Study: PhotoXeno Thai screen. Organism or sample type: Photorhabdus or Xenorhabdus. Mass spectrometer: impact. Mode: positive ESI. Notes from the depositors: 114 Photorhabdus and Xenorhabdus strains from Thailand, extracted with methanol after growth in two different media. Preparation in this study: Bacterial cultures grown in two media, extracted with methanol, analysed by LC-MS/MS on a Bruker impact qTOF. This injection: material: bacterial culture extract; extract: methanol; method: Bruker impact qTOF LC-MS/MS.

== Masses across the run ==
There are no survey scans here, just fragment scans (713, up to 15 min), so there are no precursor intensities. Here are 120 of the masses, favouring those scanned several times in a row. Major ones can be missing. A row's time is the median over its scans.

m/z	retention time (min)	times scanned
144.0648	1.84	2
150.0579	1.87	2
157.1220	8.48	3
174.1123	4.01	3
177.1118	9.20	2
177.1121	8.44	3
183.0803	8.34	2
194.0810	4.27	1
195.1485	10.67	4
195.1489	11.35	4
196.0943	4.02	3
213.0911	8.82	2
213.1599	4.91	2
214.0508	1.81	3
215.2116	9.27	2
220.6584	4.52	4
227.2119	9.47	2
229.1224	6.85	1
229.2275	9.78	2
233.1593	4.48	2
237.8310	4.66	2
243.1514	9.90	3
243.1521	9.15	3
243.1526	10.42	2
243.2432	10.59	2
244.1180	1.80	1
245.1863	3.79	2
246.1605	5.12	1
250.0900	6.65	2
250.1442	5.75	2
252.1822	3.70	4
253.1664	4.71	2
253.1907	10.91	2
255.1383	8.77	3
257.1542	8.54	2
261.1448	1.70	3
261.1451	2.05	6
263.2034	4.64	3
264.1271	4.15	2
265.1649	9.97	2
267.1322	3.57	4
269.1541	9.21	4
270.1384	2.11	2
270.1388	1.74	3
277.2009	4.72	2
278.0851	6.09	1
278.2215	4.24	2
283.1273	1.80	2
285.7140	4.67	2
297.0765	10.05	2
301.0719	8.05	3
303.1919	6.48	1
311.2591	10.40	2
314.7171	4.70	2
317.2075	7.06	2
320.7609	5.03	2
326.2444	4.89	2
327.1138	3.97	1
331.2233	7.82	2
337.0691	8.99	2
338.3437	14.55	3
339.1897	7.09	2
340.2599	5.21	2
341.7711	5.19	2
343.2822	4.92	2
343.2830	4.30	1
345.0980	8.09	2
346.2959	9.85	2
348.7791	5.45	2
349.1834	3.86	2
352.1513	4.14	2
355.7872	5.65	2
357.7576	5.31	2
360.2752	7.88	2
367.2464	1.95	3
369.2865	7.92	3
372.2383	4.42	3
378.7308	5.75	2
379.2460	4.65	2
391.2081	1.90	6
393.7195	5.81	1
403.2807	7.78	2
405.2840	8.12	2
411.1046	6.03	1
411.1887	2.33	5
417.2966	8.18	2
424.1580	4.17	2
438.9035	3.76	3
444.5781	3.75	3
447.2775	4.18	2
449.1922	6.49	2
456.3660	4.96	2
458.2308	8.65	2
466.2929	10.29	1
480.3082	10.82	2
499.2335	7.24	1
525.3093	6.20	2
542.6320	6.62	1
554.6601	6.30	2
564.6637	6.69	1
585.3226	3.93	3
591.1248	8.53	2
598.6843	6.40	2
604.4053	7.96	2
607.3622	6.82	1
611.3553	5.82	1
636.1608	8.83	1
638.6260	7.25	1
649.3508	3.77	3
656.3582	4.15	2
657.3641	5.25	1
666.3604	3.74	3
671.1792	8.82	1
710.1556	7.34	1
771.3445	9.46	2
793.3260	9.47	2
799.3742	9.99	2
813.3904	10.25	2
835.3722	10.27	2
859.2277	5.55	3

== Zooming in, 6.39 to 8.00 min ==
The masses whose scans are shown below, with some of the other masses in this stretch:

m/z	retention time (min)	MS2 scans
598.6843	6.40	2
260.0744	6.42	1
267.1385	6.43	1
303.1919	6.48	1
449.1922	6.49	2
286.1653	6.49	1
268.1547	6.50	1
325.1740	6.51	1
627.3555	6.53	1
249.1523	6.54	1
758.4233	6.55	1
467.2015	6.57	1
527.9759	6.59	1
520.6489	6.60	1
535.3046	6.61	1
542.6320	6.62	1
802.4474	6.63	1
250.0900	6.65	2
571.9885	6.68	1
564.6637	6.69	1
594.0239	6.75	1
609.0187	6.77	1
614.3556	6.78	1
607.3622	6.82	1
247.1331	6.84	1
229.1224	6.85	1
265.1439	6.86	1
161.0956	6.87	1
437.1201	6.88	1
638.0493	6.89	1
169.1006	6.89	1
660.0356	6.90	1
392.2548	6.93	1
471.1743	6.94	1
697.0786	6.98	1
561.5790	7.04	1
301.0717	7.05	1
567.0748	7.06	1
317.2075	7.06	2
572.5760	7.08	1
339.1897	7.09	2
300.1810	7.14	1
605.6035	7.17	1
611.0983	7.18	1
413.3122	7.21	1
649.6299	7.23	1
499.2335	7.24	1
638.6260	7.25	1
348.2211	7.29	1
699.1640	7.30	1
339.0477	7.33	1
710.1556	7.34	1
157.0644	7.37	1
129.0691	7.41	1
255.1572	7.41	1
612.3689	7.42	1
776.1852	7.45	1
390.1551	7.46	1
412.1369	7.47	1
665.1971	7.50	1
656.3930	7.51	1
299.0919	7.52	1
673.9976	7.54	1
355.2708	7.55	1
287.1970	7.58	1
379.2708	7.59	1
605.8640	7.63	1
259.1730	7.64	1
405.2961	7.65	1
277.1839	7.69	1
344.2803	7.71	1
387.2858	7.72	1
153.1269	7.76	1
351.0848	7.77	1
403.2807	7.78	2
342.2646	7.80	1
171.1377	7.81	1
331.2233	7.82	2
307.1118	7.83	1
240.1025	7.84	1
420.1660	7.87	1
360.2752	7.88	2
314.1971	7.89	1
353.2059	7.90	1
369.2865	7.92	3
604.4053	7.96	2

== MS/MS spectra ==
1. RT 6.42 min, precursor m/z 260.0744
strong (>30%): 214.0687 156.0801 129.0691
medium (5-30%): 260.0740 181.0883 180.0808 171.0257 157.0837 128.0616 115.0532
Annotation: Ion C14H14NO2S+, likely [M+H]+ of C14H13NO2S; structure open.
Fragment ions: 260.0740 precursor; 214.0687 C13H12NS+ (CH2O2 lost); 180.0808 C13H10N+ (CH4O2S lost); 171.0257 C11H7S+ (C3H7NO2 lost); 156.0801 C11H10N+; 129.0691 C10H9+; 115.0532 C9H7+

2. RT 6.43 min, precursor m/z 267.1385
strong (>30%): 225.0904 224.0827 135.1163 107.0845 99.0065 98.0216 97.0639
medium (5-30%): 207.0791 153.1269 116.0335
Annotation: Losses from the precursor: C3H6 to 225.0904. No formula scored well. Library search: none.

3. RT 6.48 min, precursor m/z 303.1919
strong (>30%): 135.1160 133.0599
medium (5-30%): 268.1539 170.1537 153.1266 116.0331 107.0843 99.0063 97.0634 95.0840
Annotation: Ion C14H27N2O5+, likely [M+H]+ of C14H26N2O5; structure open.
Fragment ions: 268.1539 C14H22NO4+ (H2O + NH3 lost); 170.1537 C10H20NO+; 153.1266 C10H17O+; 135.1160 C10H15+; 133.0599 C4H9N2O3+; 116.0331 C4H6NO3+; 107.0843 C8H11+; 99.0063 C4H3O3+; 97.0634 C6H9O+; 95.0840 C7H11+

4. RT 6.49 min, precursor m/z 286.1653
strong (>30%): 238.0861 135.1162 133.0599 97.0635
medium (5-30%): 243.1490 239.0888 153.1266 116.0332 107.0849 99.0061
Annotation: Tentative composition C14H24NO5+. Another ion of the same compound would help confirm this.
Fragment ions: 153.1266 C10H17O+; 135.1162 C10H15+; 116.0332 C4H6NO3+; 107.0849 C8H11+; 99.0061 C4H3O3+; 97.0635 C6H9O+

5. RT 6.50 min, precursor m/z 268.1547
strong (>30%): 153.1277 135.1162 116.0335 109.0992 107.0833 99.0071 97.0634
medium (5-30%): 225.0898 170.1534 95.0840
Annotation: Tentative formulas, best first: C14H22NO4+, score 0.53; C11H26NO4S+, score 0.10. Top candidate: [M+H]+ of C14H21NO4. Under C14H22NO4+: assigned product ions: 170.1534 C10H20NO+, 153.1277 C10H17O+, 135.1162 C10H15+, 116.0335 C4H6NO3+, 109.0992 C8H13+, 107.0833 C8H11+, 99.0071 C4H3O3+, 97.0634 C6H9O+, 95.0840 C7H11+. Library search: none.

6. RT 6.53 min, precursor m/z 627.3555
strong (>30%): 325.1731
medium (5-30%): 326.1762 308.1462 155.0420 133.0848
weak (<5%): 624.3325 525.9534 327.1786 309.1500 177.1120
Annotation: Comes out with scan 3, and the two masses fit one molecule, C14H26N2O5, as [M+H]+ there and [2M+Na]+ here. So this ion is probably C28H52N4NaO10+.
Fragment ions: 133.0848 C6H13O3+

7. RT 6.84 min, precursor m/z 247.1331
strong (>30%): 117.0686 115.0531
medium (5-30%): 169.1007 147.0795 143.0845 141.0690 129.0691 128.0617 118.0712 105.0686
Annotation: The ion is C15H19O3+.
Fragment ions: 169.1007 C13H13+ (C2H6O3 lost); 147.0795 C10H11O+; 143.0845 C11H11+; 141.0690 C11H9+; 129.0691 C10H9+; 117.0686 C9H9+; 115.0531 C9H7+; 105.0686 C8H9+

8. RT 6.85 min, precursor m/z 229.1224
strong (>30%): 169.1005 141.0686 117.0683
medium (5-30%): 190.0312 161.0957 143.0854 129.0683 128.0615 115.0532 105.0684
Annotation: The ion is C15H17O2+.
Structure candidates for C15H16O2 [M+H]+, most likely first: 9% O=C1C=CCC(CC=CCc2ccccc2)O1 (in silico); 3% 1-(furan-2-yl)-5-phenylpentan-1-one, O=C(CCCCc1ccccc1)c1ccco1; 88% none of these
Fragment ions: 169.1005 C13H13+ (C2H4O2 lost); 161.0957 C11H13O+ (C4H4O lost); 143.0854 C11H11+ (C4H6O2 lost); 141.0686 C11H9+ (C4H8O2 lost); 129.0683 C10H9+; 117.0683 C9H9+; 115.0532 C9H7+; 105.0684 C8H9+

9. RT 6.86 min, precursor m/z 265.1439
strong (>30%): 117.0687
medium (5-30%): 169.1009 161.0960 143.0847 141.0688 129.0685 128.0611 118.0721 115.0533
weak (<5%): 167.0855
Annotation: Ion C15H21O4+, likely [M+H]+ of C15H20O4; structure open.
Fragment ions: 169.1009 C13H13+; 167.0855 C13H11+; 161.0960 C11H13O+; 143.0847 C11H11+; 141.0688 C11H9+; 129.0685 C10H9+; 117.0687 C9H9+; 115.0533 C9H7+

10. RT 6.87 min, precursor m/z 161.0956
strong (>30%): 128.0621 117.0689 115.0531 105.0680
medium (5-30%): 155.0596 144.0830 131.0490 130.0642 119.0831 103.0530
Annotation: The ion is C11H13O+.
Fragment ions: 131.0490 C9H7O+ (C2H6 lost); 119.0831 C9H11+ (C2H2O lost); 117.0689 C9H9+ (C2H4O lost); 115.0531 C9H7+ (C2H6O lost); 105.0680 C8H9+ (C3H4O lost); 103.0530 C8H7+ (C3H6O lost)

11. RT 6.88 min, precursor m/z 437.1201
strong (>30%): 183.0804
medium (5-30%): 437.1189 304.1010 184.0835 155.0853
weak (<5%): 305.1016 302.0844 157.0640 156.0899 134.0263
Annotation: No formula scored well. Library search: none.

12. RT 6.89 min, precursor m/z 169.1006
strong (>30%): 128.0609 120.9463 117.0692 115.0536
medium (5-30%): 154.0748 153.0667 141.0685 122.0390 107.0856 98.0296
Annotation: Tentative composition C13H13+. Some main peaks are unassigned, so the spectrum may be mixed.

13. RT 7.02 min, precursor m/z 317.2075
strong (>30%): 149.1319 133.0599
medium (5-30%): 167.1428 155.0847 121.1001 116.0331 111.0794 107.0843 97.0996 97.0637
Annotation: Small ions: 116.0331 C4H6NO3+, 97.0996 C7H13+. Tentative formulas, best first: C15H29N2O5+, score 0.48. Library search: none.

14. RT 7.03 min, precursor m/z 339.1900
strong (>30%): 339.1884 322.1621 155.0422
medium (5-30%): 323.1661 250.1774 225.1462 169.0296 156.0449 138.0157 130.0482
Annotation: Ion C15H28N2NaO5+, likely [M+Na]+ of C15H28N2O5; structure open.
Structure candidates for C15H28N2O5 [M+Na]+, most likely first: 19% 3-hydroxyundecanoyl asparagine, CCCCCCCCC(O)CC(=O)NC(CC(N)=O)C(=O)O (in silico); 81% none of these
Fragment ions: 339.1884 precursor; 322.1621 C15H25NNaO5+ (NH3 lost); 155.0422 C4H8N2NaO3+; 138.0157 C4H5NNaO3+

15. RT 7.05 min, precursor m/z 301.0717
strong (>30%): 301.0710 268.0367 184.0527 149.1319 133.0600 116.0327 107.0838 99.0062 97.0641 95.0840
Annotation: Small ions: 116.0327 C4H6NO3+. No formula scored well. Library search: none.

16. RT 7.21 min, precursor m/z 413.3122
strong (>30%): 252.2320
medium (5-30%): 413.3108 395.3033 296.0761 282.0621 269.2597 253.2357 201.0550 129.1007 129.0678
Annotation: Tentative formulas, best first: C26H41N2O2+, score 0.59; C19H46N2O5P+, score 0.10; C21H41N4O4+, score 0.08. Top candidate: [M+H]+ of C26H40N2O2. Under C26H41N2O2+: assigned product ions: 395.3033 C26H39N2O+, 269.2597 C16H33N2O+, 252.2320 C16H30NO+, 129.1007 C6H13N2O+, 129.0678 C10H9+. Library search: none.

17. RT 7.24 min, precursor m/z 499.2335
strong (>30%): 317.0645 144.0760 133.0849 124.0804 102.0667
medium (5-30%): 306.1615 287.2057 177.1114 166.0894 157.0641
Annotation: Tentative composition C29H31N4O4+. This scan alone may not settle the call.
Structure candidates for C29H30N4O4 [M+H]+, most likely first: 31% NC(Cc1c[nH]c2ccccc12)C(=O)NC(Cc1ccccc1)C(=O)NC(Cc1ccccc1)C(=O)O; 69% none of these
Fragment ions: 317.0645 C17H9N4O3+; 306.1615 C19H20N3O+; 157.0641 C11H9O+; 144.0760 C5H10N3O2+; 102.0667 C3H8N3O+

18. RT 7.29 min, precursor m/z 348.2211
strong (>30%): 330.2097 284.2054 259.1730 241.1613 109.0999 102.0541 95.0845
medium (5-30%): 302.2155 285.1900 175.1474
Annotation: Ion C17H34NO4S+, likely [M+H]+ of C17H33NO4S; structure open.
Structure candidates for C17H33NO4S [M+H]+, most likely first: 20% NC(CCSCCCCCCCCCCCCC(=O)O)C(=O)O (in silico); 80% none of these
Fragment ions: 330.2097 C17H32NO3S+ (H2O lost); 302.2155 C16H32NO2S+ (CH2O2 lost); 285.1900 C16H29O2S+ (CH5NO2 lost); 284.2054 C16H30NOS+ (CH2O2 + H2O lost); 259.1730 C14H27O2S+ (C3H7NO2 lost); 241.1613 C14H25OS+; 175.1474 C13H19+; 109.0999 C8H13+; 102.0541 C4H8NO2+; 95.0845 C7H11+

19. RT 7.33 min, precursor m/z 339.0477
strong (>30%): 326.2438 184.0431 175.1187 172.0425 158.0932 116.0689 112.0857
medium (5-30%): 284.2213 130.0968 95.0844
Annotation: Small ions: 116.0689 C5H10NO2+. No formula scored well. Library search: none.

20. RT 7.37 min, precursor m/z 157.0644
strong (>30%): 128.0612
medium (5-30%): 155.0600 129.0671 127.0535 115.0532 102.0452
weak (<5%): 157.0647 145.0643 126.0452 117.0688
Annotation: The ion is C11H9O+.
Fragment ions: 127.0535 C10H7+ (CH2O lost); 115.0532 C9H7+ (C2H2O lost)

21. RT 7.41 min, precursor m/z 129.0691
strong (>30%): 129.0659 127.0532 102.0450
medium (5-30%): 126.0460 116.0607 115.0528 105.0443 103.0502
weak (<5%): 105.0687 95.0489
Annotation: The ion is C10H9+.

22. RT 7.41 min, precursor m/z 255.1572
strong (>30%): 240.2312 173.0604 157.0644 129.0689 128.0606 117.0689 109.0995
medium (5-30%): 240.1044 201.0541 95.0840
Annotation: Losses from the precursor: C6H10O4 to 109.0995. No formula scored well. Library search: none.

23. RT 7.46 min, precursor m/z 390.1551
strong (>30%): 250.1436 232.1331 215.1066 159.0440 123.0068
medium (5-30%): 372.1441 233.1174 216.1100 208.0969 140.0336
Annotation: Ion C20H24NO7+, likely [M+H]+ of C20H23NO7; structure open.
Structure candidates for C20H23NO7 [M+H]+, most likely first: 24% AI-77-F, CC(C)CC(NC(=O)C(O)C1C=CC(=O)O1)C1Cc2cccc(O)c2C(=O)O1; 3% CC(C)CC(NC(=O)C=C1C=CC(=O)O1)C(O)Cc1cccc(O)c1C(=O)O (in silico); 73% none of these
Fragment ions: 372.1441 C20H22NO6+ (H2O lost); 250.1436 C14H20NO3+; 233.1174 C14H17O3+; 232.1331 C14H18NO2+; 215.1066 C14H15O2+; 208.0969 C11H14NO3+; 159.0440 C10H7O2+; 140.0336 C6H6NO3+

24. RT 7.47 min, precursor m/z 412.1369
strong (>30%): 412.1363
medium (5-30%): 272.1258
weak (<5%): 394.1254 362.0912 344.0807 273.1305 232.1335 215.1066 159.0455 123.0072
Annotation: Comes out with scan 23, and together they fit one molecule, C20H23NO7, as [M+H]+ there and [M+Na]+ here. [M+Na]+ of C20H23NO7; best candidate, uncertain: AI-77-F, CC(C)CC(NC(=O)C(O)C1C=CC(=O)O1)C1Cc2cccc(O)c2C(=O)O1.
Structure candidates for C20H23NO7 [M+Na]+, most likely first: 58% AI-77-F, CC(C)CC(NC(=O)C(O)C1C=CC(=O)O1)C1Cc2cccc(O)c2C(=O)O1; 3% CC(CO)CC(NC(=O)C(O)C1C=CC(=O)O1)C1Cc2ccccc2C(=O)O1 (in silico); 39% none of these
Fragment ions: 412.1363 precursor; 394.1254 C20H21NNaO6+ (H2O lost); 232.1335 C14H18NO2+; 215.1066 C14H15O2+

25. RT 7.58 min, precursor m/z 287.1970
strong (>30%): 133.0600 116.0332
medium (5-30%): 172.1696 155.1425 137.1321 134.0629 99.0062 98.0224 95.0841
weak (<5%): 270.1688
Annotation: Tentative: Asn-C10:0 (C14H26N2O4, [M+H]+), C(=O)(CCCCCCCCC)NC(CC(N)=O)C(=O)O, or a close isomer.
Fragment ions: 270.1688 C14H24NO4+ (NH3 lost); 172.1696 C10H22NO+; 155.1425 C10H19O+; 137.1321 C10H17+; 133.0600 C4H9N2O3+; 116.0332 C4H6NO3+; 99.0062 C4H3O3+; 98.0224 C4H4NO2+; 95.0841 C7H11+

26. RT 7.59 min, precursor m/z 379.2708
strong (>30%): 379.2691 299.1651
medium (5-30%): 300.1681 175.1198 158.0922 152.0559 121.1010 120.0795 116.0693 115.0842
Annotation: Small ions: 121.1010 C9H13+, 116.0693 C5H10NO2+, 115.0842 C5H11N2O+. No formula scored well. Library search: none.

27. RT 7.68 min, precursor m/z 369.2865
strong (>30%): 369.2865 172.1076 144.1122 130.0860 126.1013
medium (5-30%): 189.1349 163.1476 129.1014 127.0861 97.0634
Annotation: Ion C19H37N4O3+, likely [M+H]+ of C19H36N4O3; structure open.
Fragment ions: 369.2865 precursor; 172.1076 C7H14N3O2+; 163.1476 C12H19+; 144.1122 C6H14N3O+; 130.0860 C6H12NO2+; 129.1014 C6H13N2O+; 127.0861 C6H11N2O+; 126.1013 C6H12N3+; 97.0634 C6H9O+

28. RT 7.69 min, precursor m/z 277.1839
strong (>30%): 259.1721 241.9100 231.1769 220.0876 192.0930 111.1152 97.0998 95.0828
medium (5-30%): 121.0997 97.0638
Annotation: Ion C14H29O3S+, likely [M+H]+ of C14H28O3S; structure open.
Fragment ions: 259.1721 C14H27O2S+ (H2O lost); 231.1769 C13H27OS+ (CH2O2 lost); 121.0997 C9H13+; 111.1152 C8H15+; 97.0998 C7H13+; 97.0638 C6H9O+

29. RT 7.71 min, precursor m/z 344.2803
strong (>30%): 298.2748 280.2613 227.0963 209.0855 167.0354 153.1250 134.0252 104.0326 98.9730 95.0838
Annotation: Losses from the precursor: CH2O2 to 298.2748. Small ions: 104.0326 C3H6NO3+. No formula scored well. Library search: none.

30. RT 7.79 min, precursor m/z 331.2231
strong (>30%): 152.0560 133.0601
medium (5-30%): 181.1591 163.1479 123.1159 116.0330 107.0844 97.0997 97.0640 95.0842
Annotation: Tentative composition C16H31N2O5+.
Fragment ions: 181.1591 C12H21O+; 163.1479 C12H19+; 152.0560 C4H10NO5+; 133.0601 C4H9N2O3+; 123.1159 C9H15+; 116.0330 C4H6NO3+; 107.0844 C8H11+; 97.0997 C7H13+; 97.0640 C6H9O+; 95.0842 C7H11+

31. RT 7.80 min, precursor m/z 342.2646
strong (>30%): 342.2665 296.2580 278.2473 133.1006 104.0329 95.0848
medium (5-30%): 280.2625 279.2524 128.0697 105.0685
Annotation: The ion is C19H36NO4+.
Fragment ions: 296.2580 C18H34NO2+ (CH2O2 lost); 280.2625 C18H34NO+ (CH2O3 lost); 278.2473 C18H32NO+ (CH2O2 + H2O lost); 133.1006 C10H13+; 128.0697 C6H10NO2+; 105.0685 C8H9+; 104.0329 C3H6NO3+; 95.0848 C7H11+

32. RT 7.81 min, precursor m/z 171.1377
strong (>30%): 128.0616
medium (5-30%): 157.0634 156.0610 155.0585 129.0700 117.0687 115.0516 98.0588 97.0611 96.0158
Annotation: Tentative composition C10H19O2+. This scan alone may not settle the call. Some main peaks are unassigned, so the spectrum may be mixed.

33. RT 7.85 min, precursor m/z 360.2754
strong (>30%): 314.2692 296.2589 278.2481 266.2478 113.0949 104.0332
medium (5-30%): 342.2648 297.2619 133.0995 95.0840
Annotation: Ion C19H38NO5+, likely [M+H]+ of C19H37NO5; structure open.
Structure candidates for C19H37NO5 [M+H]+, most likely first: 43% 2-amino-3-hydroxy-2-(hydroxymethyl)-12-oxooctadecanoic acid, CCCCCCC(=O)CCCCCCCCC(O)C(N)(CO)C(=O)O; 3% CCCCCCCCCCCC=CCC(O)C(O)C(N)(CO)C(=O)O (in silico); 54% none of these
Fragment ions: 342.2648 C19H36NO4+ (H2O lost); 314.2692 C18H36NO3+ (CH2O2 lost); 296.2589 C18H34NO2+ (CH2O2 + H2O lost); 278.2481 C18H32NO+; 266.2478 C17H32NO+ (C2H6O4 lost); 133.0995 C10H13+; 113.0949 C7H13O+; 104.0332 C3H6NO3+; 95.0840 C7H11+

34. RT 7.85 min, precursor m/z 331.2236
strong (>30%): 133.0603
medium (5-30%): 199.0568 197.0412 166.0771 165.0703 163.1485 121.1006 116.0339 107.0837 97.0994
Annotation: Tentative composition C16H31N2O5+.
Fragment ions: 165.0703 C13H9+; 163.1485 C12H19+; 133.0603 C4H9N2O3+; 121.1006 C9H13+; 116.0339 C4H6NO3+; 107.0837 C8H11+; 97.0994 C7H13+

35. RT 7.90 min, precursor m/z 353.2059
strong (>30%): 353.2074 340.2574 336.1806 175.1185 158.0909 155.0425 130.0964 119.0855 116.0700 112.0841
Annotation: Losses from the precursor: NH3 to 336.1806. Small ions: 116.0700 C5H10NO2+. No formula scored well. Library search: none.

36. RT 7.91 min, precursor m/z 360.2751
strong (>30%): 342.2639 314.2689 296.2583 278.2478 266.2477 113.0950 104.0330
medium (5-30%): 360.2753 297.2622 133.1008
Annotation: Ion C19H38NO5+, likely [M+H]+ of C19H37NO5; structure open.
Structure candidates for C19H37NO5 [M+H]+, most likely first: 43% 2-amino-3-hydroxy-2-(hydroxymethyl)-12-oxooctadecanoic acid, CCCCCCC(=O)CCCCCCCCC(O)C(N)(CO)C(=O)O; 3% CCCCCCCCCCCC=CCC(O)C(O)C(N)(CO)C(=O)O (in silico); 54% none of these
Fragment ions: 360.2753 precursor; 342.2639 C19H36NO4+ (H2O lost); 314.2689 C18H36NO3+ (CH2O2 lost); 296.2583 C18H34NO2+ (CH2O2 + H2O lost); 278.2478 C18H32NO+; 266.2477 C17H32NO+ (C2H6O4 lost); 133.1008 C10H13+; 113.0950 C7H13O+; 104.0330 C3H6NO3+

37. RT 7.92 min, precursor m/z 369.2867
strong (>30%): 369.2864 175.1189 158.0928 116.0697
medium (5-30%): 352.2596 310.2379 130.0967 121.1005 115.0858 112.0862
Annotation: Ion C19H37N4O3+, likely [M+H]+ of C19H36N4O3; structure open.
Fragment ions: 369.2864 precursor; 352.2596 C19H34N3O3+ (NH3 lost); 310.2379 C18H32NO3+ (CH5N3 lost); 175.1189 C6H15N4O2+; 130.0967 C5H12N3O+; 121.1005 C9H13+; 116.0697 C5H10NO2+; 115.0858 C5H11N2O+; 112.0862 C5H10N3+

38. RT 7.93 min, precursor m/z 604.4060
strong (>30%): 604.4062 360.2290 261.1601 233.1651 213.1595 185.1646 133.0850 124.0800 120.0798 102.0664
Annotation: Ion C32H54N5O6+, likely [M+H]+ of C32H53N5O6; structure open.
Fragment ions: 604.4062 precursor; 360.2290 C20H30N3O3+; 233.1651 C14H21N2O+; 213.1595 C11H21N2O2+; 185.1646 C10H21N2O+; 120.0798 C8H10N+; 102.0664 C3H8N3O+

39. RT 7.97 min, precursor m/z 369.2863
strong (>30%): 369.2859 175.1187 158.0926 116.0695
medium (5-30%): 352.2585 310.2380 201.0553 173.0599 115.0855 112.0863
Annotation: Ion C19H37N4O3+, likely [M+H]+ of C19H36N4O3; structure open.
Fragment ions: 369.2859 precursor; 352.2585 C19H34N3O3+ (NH3 lost); 310.2380 C18H32NO3+ (CH5N3 lost); 201.0553 C12H9O3+; 175.1187 C6H15N4O2+; 173.0599 C11H9O2+; 158.0926 C6H12N3O2+; 116.0695 C5H10NO2+; 115.0855 C5H11N2O+; 112.0863 C5H10N3+

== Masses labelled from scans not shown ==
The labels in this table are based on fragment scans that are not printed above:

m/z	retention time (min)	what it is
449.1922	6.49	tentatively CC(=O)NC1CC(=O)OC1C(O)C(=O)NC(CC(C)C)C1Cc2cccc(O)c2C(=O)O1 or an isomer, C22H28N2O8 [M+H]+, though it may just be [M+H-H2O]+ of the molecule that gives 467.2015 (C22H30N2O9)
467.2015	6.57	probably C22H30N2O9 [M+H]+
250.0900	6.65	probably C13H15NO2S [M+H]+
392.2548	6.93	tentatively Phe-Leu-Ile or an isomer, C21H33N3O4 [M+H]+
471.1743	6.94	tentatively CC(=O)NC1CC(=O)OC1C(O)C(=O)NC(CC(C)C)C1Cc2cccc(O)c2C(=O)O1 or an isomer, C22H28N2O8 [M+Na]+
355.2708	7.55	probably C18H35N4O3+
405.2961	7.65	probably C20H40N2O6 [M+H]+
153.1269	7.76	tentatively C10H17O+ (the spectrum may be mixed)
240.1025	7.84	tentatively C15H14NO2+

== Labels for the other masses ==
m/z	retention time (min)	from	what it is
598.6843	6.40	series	likely a PEG-type polymer or detergent, in a series with steps of C2H4O
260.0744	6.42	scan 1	probably C14H13NO2S [M+H]+
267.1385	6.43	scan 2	no label
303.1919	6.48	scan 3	probably C14H26N2O5 [M+H]+
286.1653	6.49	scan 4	tentatively C14H24NO5+
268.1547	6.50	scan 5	no label
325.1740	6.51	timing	probably [M+Na]+ of the molecule that gives 303.1919 (C14H26N2O5)
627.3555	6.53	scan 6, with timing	probably [2M+Na]+ of the molecule that gives 303.1919 (C14H26N2O5)
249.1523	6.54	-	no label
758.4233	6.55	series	likely a PEG-type polymer or detergent, in a series with steps of C2H4O
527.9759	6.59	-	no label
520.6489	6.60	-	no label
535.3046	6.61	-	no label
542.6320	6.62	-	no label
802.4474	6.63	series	likely a PEG-type polymer or detergent, in a series with steps of C2H4O
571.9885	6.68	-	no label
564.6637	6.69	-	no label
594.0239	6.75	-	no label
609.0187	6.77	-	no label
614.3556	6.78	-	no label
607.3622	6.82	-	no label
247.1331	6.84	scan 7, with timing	probably [M+H-H2O]+ of the molecule that gives 265.1439 (C15H20O4)
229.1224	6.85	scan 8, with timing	probably [M+H-2H2O]+ of the molecule that gives 265.1439 (C15H20O4)
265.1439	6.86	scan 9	probably C15H20O4 [M+H]+
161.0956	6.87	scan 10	C11H13O+
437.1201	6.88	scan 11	no label
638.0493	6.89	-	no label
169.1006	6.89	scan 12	tentatively C13H13+ (the spectrum may be mixed)
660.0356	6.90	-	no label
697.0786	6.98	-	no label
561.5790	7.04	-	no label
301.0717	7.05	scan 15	no label
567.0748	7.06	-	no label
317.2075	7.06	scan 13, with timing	probably [M+H]+ of the molecule that gives 339.1897 (C15H28N2O5)
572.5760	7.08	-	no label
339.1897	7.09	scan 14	probably C15H28N2O5 [M+Na]+
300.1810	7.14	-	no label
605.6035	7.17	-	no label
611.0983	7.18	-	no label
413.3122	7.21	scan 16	no label
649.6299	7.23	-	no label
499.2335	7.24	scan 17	tentatively C29H31N4O4+
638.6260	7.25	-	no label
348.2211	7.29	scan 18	probably C17H33NO4S [M+H]+
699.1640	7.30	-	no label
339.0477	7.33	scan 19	no label
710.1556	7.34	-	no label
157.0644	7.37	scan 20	C11H9O+
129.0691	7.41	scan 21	probably C10H9+
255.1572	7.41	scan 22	no label
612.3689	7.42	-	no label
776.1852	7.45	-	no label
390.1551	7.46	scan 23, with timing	probably [M+H]+ of the molecule that gives 412.1369 (tentatively AI-77-F)
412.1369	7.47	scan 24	tentatively AI-77-F, C20H23NO7 [M+Na]+
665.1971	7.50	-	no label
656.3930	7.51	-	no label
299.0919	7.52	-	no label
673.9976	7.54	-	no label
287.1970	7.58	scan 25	tentatively Asn-C10:0 or an isomer, C14H26N2O4 [M+H]+
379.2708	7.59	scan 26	no label
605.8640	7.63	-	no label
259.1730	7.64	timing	probably [M+H-H2O]+ of the molecule that gives 277.1839 (C14H28O3S)
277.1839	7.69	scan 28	probably C14H28O3S [M+H]+
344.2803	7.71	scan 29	no label
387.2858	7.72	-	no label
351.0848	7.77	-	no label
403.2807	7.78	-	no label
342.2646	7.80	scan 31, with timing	probably [M+H-H2O]+ of the molecule that gives 360.2752 (C19H37NO5)
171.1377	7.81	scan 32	tentatively C10H19O2+ (the spectrum may be mixed)
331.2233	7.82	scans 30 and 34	tentatively C16H31N2O5+
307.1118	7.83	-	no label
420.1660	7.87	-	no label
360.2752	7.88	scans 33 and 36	probably C19H37NO5 [M+H]+
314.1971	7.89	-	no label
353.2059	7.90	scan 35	no label
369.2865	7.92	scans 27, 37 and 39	probably C19H36N4O3 [M+H]+
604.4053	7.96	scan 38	probably C32H53N5O6 [M+H]+

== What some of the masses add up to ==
- At 6.48 min, 3 masses probably come from one molecule, C14H26N2O5: 303.1919 [M+H]+, 325.1740 [M+Na]+ and 627.3555 [2M+Na]+.
- At 6.86 min, 3 masses probably come from one molecule, C15H20O4: 265.1439 [M+H]+, 247.1331 [M+H-H2O]+ and 229.1224 [M+H-2H2O]+.
- At 7.09 min, 2 masses probably come from one molecule, C15H28N2O5: 339.1897 [M+Na]+ and 317.2075 [M+H]+.
- At 7.47 min, 2 masses probably come from one molecule, tentatively AI-77-F (C20H23NO7): 412.1369 [M+Na]+ and 390.1551 [M+H]+.
- At 7.69 min, 2 masses probably come from one molecule, C14H28O3S: 277.1839 [M+H]+ and 259.1730 [M+H-H2O]+.
- At 7.88 min, 2 masses probably come from one molecule, C19H37NO5: 360.2752 [M+H]+ and 342.2646 [M+H-H2O]+.